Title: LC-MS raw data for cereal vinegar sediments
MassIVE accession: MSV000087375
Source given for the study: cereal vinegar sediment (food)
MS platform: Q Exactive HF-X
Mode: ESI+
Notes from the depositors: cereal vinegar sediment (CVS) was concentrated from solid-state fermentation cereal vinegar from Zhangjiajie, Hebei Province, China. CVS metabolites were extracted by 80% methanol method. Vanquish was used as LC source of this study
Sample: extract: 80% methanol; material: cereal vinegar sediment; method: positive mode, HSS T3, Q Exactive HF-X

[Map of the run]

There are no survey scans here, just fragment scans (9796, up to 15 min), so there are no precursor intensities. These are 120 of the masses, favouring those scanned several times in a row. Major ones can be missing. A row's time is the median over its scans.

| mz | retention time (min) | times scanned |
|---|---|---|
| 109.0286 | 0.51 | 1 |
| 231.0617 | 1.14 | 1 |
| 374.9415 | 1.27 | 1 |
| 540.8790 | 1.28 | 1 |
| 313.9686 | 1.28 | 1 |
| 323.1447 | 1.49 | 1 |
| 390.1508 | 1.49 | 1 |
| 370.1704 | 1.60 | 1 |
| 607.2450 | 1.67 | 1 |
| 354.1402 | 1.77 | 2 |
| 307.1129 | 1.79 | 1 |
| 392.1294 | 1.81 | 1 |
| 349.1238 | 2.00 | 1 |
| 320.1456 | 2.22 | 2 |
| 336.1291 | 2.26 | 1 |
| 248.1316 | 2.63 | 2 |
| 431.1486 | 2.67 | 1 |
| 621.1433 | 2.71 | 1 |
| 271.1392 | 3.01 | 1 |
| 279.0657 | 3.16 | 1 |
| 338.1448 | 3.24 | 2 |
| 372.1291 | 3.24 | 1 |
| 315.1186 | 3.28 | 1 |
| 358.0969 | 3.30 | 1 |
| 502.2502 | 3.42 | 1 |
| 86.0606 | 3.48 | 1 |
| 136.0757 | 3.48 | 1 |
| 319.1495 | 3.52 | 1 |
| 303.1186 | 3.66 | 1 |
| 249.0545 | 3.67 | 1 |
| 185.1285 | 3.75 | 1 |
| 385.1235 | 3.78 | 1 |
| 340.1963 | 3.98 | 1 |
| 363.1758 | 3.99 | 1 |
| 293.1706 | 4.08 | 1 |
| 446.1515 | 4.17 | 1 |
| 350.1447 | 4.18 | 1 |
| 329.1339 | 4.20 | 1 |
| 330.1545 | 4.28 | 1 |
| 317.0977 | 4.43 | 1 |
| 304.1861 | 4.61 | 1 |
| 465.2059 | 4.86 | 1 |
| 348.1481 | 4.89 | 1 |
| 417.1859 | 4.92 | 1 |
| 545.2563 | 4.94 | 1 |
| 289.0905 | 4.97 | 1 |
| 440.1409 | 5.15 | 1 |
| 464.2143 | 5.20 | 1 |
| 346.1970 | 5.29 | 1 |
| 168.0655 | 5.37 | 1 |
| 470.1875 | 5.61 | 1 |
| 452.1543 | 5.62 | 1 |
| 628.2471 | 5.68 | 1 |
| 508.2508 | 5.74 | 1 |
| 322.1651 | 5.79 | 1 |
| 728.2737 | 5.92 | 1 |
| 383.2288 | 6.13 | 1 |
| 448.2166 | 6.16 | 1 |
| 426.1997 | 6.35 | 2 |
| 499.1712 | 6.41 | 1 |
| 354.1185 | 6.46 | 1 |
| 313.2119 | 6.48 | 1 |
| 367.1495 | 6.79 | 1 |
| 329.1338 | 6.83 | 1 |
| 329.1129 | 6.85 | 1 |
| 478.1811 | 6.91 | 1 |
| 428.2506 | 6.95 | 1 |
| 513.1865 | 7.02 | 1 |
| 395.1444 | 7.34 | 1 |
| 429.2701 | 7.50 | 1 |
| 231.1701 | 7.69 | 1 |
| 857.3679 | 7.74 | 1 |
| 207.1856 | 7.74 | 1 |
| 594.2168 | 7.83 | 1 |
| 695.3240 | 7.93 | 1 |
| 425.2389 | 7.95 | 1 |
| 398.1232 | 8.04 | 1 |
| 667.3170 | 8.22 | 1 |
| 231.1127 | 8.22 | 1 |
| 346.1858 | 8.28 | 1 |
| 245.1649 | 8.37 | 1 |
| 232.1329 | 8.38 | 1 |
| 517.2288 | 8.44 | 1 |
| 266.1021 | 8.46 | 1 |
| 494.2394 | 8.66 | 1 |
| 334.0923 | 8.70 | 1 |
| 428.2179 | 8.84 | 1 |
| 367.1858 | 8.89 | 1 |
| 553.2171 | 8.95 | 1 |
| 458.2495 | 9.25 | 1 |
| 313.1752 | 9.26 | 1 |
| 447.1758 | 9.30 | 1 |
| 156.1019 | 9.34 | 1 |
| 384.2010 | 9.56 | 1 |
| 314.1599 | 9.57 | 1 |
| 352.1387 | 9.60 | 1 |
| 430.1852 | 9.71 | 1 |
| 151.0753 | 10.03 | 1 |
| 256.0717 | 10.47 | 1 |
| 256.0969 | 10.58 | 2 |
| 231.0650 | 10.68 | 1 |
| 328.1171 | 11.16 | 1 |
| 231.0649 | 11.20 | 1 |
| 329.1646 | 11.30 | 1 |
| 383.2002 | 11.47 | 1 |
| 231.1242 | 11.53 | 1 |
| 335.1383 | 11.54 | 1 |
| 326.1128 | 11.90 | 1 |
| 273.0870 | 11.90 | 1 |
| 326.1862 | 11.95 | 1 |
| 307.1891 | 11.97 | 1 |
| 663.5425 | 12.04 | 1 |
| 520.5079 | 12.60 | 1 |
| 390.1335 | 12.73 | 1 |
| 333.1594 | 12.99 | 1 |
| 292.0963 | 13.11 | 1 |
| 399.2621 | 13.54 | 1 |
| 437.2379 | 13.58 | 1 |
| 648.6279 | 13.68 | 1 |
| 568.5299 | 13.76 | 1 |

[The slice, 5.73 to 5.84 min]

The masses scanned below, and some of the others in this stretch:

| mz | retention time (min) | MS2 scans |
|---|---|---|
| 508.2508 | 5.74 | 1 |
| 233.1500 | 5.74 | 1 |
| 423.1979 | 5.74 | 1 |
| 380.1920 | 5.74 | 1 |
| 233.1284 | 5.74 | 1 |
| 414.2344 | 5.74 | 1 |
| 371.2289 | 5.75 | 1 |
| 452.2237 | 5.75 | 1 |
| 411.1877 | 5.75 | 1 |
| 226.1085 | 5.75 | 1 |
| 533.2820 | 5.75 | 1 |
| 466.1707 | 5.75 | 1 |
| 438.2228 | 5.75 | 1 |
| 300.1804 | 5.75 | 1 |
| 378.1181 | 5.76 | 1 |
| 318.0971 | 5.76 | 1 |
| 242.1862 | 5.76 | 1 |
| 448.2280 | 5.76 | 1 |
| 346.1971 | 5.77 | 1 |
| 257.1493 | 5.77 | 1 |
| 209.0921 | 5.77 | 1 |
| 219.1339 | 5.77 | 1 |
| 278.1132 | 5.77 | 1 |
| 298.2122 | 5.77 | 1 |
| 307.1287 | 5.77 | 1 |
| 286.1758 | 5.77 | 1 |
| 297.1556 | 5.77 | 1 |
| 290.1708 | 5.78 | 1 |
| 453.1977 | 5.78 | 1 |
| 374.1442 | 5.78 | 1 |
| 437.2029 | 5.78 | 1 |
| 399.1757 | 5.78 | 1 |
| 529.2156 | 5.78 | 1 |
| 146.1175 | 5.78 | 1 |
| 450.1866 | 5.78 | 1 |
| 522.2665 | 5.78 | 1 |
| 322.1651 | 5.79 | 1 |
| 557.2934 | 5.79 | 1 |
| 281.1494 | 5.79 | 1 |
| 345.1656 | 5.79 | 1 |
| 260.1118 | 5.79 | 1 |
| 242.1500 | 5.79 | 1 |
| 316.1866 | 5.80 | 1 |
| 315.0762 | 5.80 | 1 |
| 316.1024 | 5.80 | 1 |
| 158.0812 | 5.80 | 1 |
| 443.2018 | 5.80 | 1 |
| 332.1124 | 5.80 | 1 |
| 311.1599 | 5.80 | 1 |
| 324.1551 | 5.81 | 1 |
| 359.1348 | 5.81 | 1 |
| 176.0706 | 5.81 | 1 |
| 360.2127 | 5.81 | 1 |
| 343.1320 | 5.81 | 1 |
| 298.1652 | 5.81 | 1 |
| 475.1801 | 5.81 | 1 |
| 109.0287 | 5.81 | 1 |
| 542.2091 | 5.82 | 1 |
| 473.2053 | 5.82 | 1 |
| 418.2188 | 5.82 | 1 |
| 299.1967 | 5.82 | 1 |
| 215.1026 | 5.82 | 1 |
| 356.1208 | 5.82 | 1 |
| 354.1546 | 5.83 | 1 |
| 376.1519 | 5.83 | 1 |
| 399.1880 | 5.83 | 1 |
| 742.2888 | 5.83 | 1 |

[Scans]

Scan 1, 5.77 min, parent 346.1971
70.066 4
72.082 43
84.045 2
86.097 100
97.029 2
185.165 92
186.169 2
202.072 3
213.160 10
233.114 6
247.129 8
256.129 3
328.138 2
C15H28N3O6+; most likely C15H27N3O6 as [M+H]+. No structure assigned.
Peak formulas, by exact mass: 247.129 C10H19N2O5+ (loss of C5H9NO); 233.114 C9H17N2O5+ (loss of C6H11NO); 213.160 C11H21N2O2+ (loss of C4H7NO4); 185.165 C10H21N2O+ (loss of C5H7NO5); 86.097 C5H12N+; 72.082 C4H10N+

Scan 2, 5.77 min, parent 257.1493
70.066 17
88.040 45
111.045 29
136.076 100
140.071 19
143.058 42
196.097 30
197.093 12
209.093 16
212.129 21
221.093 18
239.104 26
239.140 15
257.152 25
Ion formula C12H21N2O4+; adduct and structure open. Another ion of the same compound would help confirm this.
Peak formulas, by exact mass: 257.152 precursor; 239.140 C12H19N2O3+ (loss of H2O); 212.129 C11H18NO3+ (loss of CH3NO); 209.093 C10H13N2O3+; 197.093 C9H13N2O3+ (loss of C3H8O); 196.097 C10H14NO3+ (loss of C2H7NO); 140.071 C7H10NO2+ (loss of C5H11NO2); 136.076 C8H10NO+ (loss of C4H11NO3); 111.045 C6H7O2+ (loss of C6H14N2O2); 88.040 C3H6NO2+ (loss of C9H15NO2); 70.066 C4H8N+ (loss of C8H13NO4)

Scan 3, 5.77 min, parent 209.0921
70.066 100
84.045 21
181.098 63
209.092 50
Ion formula C10H13N2O3+; adduct and structure open. Likely class: Carboxylic acids and derivatives.
Peak formulas, by exact mass: 209.092 precursor; 181.098 C9H13N2O2+ (loss of CO); 84.045 C4H6NO+ (loss of C6H7NO2); 70.066 C4H8N+ (loss of C6H5NO3)
Structure candidates, most likely first: 1,7-diazatricyclo[7.3.0.03,7]dodecane-2,6,8-trione, O=C1C2CCC(=O)N2C(=O)C2CCCN12 as [M+H]+ (0.21); Cyclo(Pro-Glu), O=C(O)CCC1NC(=O)C2CCCN2C1=O as [M+H-H2O]+ (0.10); PyroGlu-Pro, O=C1CCC(C(=O)N2CCCC2C(=O)O)N1 as [M+H-H2O]+ (0.06); other (0.63)

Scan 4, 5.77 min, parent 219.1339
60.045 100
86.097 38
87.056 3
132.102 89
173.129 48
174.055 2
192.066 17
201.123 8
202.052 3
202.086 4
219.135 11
Putatively Serylleucine (C9H18N2O4, [M+H]+): OC(=O)C(CC(C)C)NC(=O)C(N)CO Stereochemistry is not determined.
Peak formulas, by exact mass: 219.135 precursor; 173.129 C8H17N2O2+ (loss of CH2O2); 132.102 C6H14NO2+ (loss of C3H5NO2); 87.056 C3H7N2O+ (loss of C6H12O3); 86.097 C5H12N+ (loss of C4H7NO4); 60.045 C2H6NO+ (loss of C7H13NO3)

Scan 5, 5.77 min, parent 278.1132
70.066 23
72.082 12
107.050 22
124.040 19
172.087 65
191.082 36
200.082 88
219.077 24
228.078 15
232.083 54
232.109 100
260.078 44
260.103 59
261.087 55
C13H16N3O4+; most likely C13H15N3O4 as [M+H]+. No structure assigned.
Peak formulas, by exact mass: 261.087 C13H13N2O4+ (loss of NH3); 232.109 C12H14N3O2+ (loss of CH2O2); 228.078 C12H10N3O2+; 219.077 C11H11N2O3+ (loss of C2H5NO); 200.082 C11H10N3O+ (loss of C2H6O3); 191.082 C10H11N2O2+ (loss of C3H5NO2); 172.087 C10H10N3+ (loss of C3H6O4); 124.040 C6H6NO2+ (loss of C7H10N2O2); 107.050 C7H7O+ (loss of C6H9N3O3); 72.082 C4H10N+; 70.066 C4H8N+

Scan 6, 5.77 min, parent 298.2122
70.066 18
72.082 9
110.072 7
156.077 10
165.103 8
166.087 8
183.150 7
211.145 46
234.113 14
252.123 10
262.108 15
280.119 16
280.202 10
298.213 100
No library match. No confident formula. Small ions: 165.103 C9H13N2O+, 156.077 C6H10N3O2+, 110.072 C5H8N3+, 72.082 C4H10N+, 70.066 C4H8N+.

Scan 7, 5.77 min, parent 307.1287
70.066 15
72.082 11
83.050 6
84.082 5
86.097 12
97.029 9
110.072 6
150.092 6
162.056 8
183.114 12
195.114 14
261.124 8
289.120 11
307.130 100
Ion formula C15H19N2O5+; adduct and structure open.
Peak formulas, by exact mass: 307.130 precursor; 289.120 C15H17N2O4+ (loss of H2O); 261.124 C14H17N2O3+ (loss of CH2O2); 195.114 C10H15N2O2+ (loss of C5H4O3); 183.114 C9H15N2O2+ (loss of C6H4O3); 162.056 C9H8NO2+ (loss of C6H11NO3); 150.092 C9H12NO+ (loss of C6H7NO4); 97.029 C5H5O2+; 86.097 C5H12N+; 84.082 C5H10N+; 83.050 C5H7O+; 72.082 C4H10N+; 70.066 C4H8N+

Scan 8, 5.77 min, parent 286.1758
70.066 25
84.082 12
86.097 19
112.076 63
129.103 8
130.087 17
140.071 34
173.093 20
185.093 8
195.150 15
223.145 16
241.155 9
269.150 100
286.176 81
Ion formula C13H24N3O4+; adduct and structure open.
Peak formulas, by exact mass: 286.176 precursor; 269.150 C13H21N2O4+ (loss of NH3); 241.155 C12H21N2O3+ (loss of CH3NO); 223.145 C12H19N2O2+ (loss of CH5NO2); 195.150 C11H19N2O+ (loss of C2H5NO3); 185.093 C8H13N2O3+ (loss of C5H11NO); 173.093 C7H13N2O3+ (loss of C6H11NO); 140.071 C7H10NO2+ (loss of C6H14N2O2); 130.087 C6H12NO2+ (loss of C7H12N2O2); 129.103 C6H13N2O+ (loss of C7H11NO3); 112.076 C6H10NO+ (loss of C7H14N2O3); 86.097 C5H12N+; 84.082 C5H10N+; 70.066 C4H8N+

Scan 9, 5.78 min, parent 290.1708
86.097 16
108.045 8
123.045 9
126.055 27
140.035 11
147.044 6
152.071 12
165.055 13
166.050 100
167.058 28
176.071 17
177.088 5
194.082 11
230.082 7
Ion formula C12H24N3O5+; adduct and structure open. A better scan would help confirm this.

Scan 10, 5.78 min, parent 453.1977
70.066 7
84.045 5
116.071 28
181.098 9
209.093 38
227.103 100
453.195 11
Ion formula C20H29N4O8+; adduct and structure open.
Peak formulas, by exact mass: 453.195 precursor; 227.103 C10H15N2O4+; 209.093 C10H13N2O3+; 181.098 C9H13N2O2+; 116.071 C5H10NO2+; 84.045 C4H6NO+; 70.066 C4H8N+

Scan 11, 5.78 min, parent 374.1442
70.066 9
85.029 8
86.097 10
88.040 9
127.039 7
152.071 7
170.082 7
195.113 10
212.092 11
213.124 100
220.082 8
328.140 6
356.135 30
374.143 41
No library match. No confident formula. Losses from the precursor: H2O to 356.135, C6H10O5 to 212.092. Small ions: 152.071 C8H10NO2+, 127.039 C6H7O3+, 88.040 C3H6NO2+, 86.097 C5H12N+, 85.029 C4H5O2+, 70.066 C4H8N+.

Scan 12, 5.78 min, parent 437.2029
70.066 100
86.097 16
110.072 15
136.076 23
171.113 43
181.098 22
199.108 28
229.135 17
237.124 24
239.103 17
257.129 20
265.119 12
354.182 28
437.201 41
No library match. Candidate ion formulas, none certain: C20H29N4O7+ 0.27. Small ions: 171.113 C8H15N2O2+, 136.076 C8H10NO+, 110.072 C5H8N3+, 86.097 C5H12N+, 70.066 C4H8N+.

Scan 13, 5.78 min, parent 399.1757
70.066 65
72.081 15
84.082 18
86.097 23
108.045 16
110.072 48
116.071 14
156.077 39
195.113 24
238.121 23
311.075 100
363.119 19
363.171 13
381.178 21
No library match. No confident formula. Small ions: 156.077 C6H10N3O2+, 116.071 C5H10NO2+, 110.072 C5H8N3+, 108.045 C6H6NO+, 86.097 C5H12N+, 84.082 C5H10N+, 72.081 C4H10N+, 70.066 C4H8N+.

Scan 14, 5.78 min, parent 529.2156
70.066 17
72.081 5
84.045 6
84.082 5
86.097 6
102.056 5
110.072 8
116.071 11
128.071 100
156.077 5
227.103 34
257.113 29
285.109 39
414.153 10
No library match. No confident formula. Small ions: 156.077 C6H10N3O2+, 128.071 C6H10NO2+, 116.071 C5H10NO2+, 110.072 C5H8N3+, 86.097 C5H12N+, 84.045 C4H6NO+, 70.066 C4H8N+.

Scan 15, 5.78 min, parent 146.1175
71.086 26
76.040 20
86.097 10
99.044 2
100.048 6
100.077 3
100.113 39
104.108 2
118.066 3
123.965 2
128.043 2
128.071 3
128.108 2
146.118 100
Ion formula C7H16NO2+; adduct and structure open. Likely class: Carboxylic acids and derivatives.
Peak formulas, by exact mass: 146.118 precursor; 128.108 C7H14NO+ (loss of H2O); 104.108 C5H14NO+ (loss of C2H2O); 100.113 C6H14N+ (loss of CH2O2); 100.077 C5H10NO+ (loss of C2H6O); 86.097 C5H12N+ (loss of C2H4O2); 76.040 C2H6NO2+ (loss of C5H10); 71.086 C5H11+ (loss of C2H5NO2)

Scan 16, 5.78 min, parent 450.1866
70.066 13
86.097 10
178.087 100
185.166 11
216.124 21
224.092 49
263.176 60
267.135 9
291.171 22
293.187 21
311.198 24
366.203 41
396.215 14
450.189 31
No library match. Candidate ion formulas, none certain: C21H28N3O8+ 0.66. The first would be C21H27N3O8 as [M+H]+. If C21H28N3O8+: peaks explained: 366.203 C18H28N3O5+, 293.187 C16H25N2O3+, 291.171 C16H23N2O3+, 267.135 C13H19N2O4+, 263.176 C15H23N2O2+, 224.092 C11H14NO4+, 216.124 C10H18NO4+, 185.166 C10H21N2O+, 178.087 C10H12NO2+, 86.097 C5H12N+, 70.066 C4H8N+.

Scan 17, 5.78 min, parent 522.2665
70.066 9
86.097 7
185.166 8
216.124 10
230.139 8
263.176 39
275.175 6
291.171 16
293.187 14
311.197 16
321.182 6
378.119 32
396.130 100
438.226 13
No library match. No confident formula. Small ions: 86.097 C5H12N+, 70.066 C4H8N+.

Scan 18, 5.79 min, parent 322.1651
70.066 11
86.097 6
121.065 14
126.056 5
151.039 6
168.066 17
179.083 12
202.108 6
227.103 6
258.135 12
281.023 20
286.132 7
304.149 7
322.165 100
Reads as calcium adduct ion (CaC12H27N4O2Na+).

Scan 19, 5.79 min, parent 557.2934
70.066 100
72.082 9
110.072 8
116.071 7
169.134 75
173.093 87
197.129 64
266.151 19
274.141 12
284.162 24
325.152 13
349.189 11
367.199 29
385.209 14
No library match. No confident formula. Small ions: 173.093 C7H13N2O3+, 169.134 C9H17N2O+, 116.071 C5H10NO2+, 110.072 C5H8N3+, 72.082 C4H10N+, 70.066 C4H8N+.

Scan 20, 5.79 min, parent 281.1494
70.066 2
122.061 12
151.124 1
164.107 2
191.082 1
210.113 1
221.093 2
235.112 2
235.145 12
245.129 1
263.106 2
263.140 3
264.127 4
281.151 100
C14H21N2O4+; most likely C14H20N2O4 as [M+H]+. No structure assigned. Likely class: Carboxylic acids and derivatives.
Peak formulas, by exact mass: 281.151 precursor; 263.140 C14H19N2O3+ (loss of H2O); 235.145 C13H19N2O2+ (loss of CH2O2); 221.093 C11H13N2O3+ (loss of C3H8O); 210.113 C11H16NO3+ (loss of C3H5NO); 191.082 C10H11N2O2+ (loss of C4H10O2); 164.107 C10H14NO+ (loss of C4H7NO3); 151.124 C9H15N2+ (loss of C5H6O4); 122.061 C7H8NO+ (loss of C7H13NO3); 70.066 C4H8N+

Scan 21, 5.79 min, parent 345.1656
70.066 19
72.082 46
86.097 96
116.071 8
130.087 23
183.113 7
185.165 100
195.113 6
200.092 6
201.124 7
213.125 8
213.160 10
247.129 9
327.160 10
C15H25N2O7+; most likely C15H24N2O7 as [M+H]+. No structure assigned.
Peak formulas, by exact mass: 247.129 C10H19N2O5+ (loss of C5H6O2); 213.160 C11H21N2O2+ (loss of C4H4O5); 213.125 C10H17N2O3+ (loss of C5H8O4); 201.124 C9H17N2O3+ (loss of C6H8O4); 200.092 C9H14NO4+ (loss of C6H11NO3); 195.113 C10H15N2O2+ (loss of C5H10O5); 185.165 C10H21N2O+ (loss of C5H4O6); 183.113 C9H15N2O2+ (loss of C6H10O5); 130.087 C6H12NO2+; 116.071 C5H10NO2+; 86.097 C5H12N+; 72.082 C4H10N+; 70.066 C4H8N+

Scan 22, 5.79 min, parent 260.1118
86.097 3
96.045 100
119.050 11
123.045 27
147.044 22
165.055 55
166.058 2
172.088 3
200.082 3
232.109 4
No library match. Candidate ion formulas, none certain: C11H18NO6+ 0.41. Small ions: 123.045 C7H7O2+, 96.045 C5H6NO+.

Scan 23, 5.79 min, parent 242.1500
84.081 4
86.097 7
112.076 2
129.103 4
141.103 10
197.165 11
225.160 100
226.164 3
Tentative composition C11H20N3O3+. Another ion of the same compound would help confirm this. Much of the strong signal is not assigned to this ion.

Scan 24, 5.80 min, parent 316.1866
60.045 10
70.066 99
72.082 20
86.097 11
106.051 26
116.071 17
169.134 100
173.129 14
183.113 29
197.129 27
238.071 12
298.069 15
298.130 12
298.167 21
C14H26N3O5+; most likely C14H25N3O5 as [M+H]+. No structure assigned.
Peak formulas, by exact mass: 197.129 C10H17N2O2+ (loss of C4H9NO3); 183.113 C9H15N2O2+ (loss of C5H11NO3); 173.129 C8H17N2O2+ (loss of C6H9NO3); 169.134 C9H17N2O+ (loss of C5H9NO4); 116.071 C5H10NO2+; 106.051 C3H8NO3+; 86.097 C5H12N+; 72.082 C4H10N+; 70.066 C4H8N+; 60.045 C2H6NO+

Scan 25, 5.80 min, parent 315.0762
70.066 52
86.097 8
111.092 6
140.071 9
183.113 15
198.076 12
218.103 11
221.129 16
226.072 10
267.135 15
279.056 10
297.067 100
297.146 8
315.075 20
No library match. Candidate ion formulas, none certain: C11H15N4O5S+ 0.13. Losses from the precursor: H2O to 297.067. Small ions: 140.071 C7H10NO2+, 111.092 C6H11N2+, 86.097 C5H12N+, 70.066 C4H8N+.

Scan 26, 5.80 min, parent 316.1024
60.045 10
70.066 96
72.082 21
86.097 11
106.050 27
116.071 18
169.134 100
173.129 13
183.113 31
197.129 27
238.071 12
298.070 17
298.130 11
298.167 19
Ion formula C13H18NO8+; adduct and structure open. A better scan would help confirm this.
Peak formulas, by exact mass: 298.070 C13H14O8+•; 238.071 C11H12NO5+ (loss of C2H6O3); 116.071 C5H10NO2+; 106.050 C3H8NO3+; 86.097 C5H12N+; 72.082 C4H10N+; 70.066 C4H8N+; 60.045 C2H6NO+

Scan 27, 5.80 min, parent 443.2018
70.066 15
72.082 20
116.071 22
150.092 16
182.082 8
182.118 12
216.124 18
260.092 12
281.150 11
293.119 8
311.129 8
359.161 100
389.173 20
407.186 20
C20H31N2O9+; most likely C20H30N2O9 as [M+H]+. No structure assigned. Likely class: Carboxylic acids and derivatives.
Peak formulas, by exact mass: 389.173 C20H25N2O6+ (loss of 3 H2O); 359.161 C19H23N2O5+; 311.129 C19H19O4+; 293.119 C19H17O3+; 281.150 C14H21N2O4+ (loss of C6H10O5); 216.124 C10H18NO4+; 182.118 C10H16NO2+; 182.082 C9H12NO3+; 150.092 C9H12NO+; 116.071 C5H10NO2+; 72.082 C4H10N+; 70.066 C4H8N+
Structure candidates for C20H30N2O9 [M+H]+, most likely first: CC(C)C(NCC1(O)OCC(O)C(O)C1O)C(=O)NC(Cc1ccc(O)cc1)C(=O)O (0.10); CC(C)C(NCC(=O)C(O)C(O)C(O)CO)C(=O)NC(Cc1ccc(O)cc1)C(=O)O (in silico) (0.06); other (0.84)

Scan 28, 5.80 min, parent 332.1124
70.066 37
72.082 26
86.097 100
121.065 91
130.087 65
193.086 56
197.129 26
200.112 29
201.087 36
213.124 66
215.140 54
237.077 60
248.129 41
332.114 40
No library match. No confident formula. Small ions: 130.087 C6H12NO2+, 121.065 C8H9O+, 86.097 C5H12N+, 72.082 C4H10N+, 70.066 C4H8N+.

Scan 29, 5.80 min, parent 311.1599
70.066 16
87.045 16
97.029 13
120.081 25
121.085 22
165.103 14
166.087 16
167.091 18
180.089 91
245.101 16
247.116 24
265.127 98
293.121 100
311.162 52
Tentative composition C15H23N2O5+. Another ion of the same compound would help confirm this.

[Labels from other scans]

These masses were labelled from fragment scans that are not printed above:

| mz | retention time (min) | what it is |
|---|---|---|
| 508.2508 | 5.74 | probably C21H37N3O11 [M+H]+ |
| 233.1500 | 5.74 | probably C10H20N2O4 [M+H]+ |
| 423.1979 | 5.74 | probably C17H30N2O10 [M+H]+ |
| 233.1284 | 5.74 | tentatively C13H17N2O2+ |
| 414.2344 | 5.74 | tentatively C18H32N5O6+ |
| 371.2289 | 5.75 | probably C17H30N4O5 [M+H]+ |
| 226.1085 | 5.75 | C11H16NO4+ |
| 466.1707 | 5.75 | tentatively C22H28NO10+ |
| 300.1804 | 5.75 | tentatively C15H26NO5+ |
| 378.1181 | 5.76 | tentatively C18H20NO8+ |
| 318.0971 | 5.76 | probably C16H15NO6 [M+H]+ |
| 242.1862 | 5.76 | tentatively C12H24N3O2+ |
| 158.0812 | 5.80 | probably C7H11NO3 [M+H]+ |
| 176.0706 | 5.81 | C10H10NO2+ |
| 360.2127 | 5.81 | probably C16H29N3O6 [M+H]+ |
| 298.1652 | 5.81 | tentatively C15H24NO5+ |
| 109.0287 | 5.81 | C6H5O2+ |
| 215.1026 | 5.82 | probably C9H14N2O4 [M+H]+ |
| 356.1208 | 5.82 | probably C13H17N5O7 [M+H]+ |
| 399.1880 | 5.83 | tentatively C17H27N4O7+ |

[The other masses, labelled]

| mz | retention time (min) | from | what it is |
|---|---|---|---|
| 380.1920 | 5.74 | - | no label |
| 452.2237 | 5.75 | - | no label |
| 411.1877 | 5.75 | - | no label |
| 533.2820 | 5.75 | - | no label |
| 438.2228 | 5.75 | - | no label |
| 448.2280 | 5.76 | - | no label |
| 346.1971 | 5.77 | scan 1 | probably C15H27N3O6 [M+H]+ |
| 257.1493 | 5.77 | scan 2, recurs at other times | probably C12H21N2O4+ (perhaps background, or a peak's tail) |
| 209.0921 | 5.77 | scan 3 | C10H13N2O3+ |
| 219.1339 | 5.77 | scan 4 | putatively Serylleucine or an isomer, C9H18N2O4 [M+H]+ |
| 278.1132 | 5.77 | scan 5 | probably C13H15N3O4 [M+H]+ |
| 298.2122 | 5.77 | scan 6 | no label |
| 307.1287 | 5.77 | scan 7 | C15H19N2O5+ |
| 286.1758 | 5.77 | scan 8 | C13H24N3O4+ |
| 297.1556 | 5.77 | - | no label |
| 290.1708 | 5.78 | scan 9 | probably C12H24N3O5+ |
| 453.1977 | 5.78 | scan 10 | C20H29N4O8+ |
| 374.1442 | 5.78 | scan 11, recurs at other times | no label (perhaps background, or a peak's tail) |
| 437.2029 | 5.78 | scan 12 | no label |
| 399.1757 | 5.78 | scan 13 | no label |
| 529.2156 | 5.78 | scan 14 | no label |
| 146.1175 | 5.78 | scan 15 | C7H16NO2+ |
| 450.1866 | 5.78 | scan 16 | no label |
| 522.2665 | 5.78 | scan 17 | no label |
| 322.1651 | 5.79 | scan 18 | probably a calcium adduct ion |
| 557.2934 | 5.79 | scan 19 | no label |
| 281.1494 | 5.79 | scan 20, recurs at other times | probably C14H20N2O4 [M+H]+ (perhaps background, or a peak's tail) |
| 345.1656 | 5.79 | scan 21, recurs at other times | probably C15H24N2O7 [M+H]+ (perhaps background, or a peak's tail) |
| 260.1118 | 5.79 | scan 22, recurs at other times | no label (perhaps background, or a peak's tail) |
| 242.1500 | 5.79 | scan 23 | tentatively C11H20N3O3+ (the spectrum may be mixed) |
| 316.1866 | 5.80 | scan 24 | probably C14H25N3O5 [M+H]+ |
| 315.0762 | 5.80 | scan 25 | no label |
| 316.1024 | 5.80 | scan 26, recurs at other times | probably C13H18NO8+ (perhaps background, or a peak's tail) |
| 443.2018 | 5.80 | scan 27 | probably C20H30N2O9 [M+H]+ |
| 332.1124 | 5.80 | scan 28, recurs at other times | no label (perhaps background, or a peak's tail) |
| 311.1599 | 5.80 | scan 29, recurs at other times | tentatively C15H23N2O5+ (perhaps background, or a peak's tail) |
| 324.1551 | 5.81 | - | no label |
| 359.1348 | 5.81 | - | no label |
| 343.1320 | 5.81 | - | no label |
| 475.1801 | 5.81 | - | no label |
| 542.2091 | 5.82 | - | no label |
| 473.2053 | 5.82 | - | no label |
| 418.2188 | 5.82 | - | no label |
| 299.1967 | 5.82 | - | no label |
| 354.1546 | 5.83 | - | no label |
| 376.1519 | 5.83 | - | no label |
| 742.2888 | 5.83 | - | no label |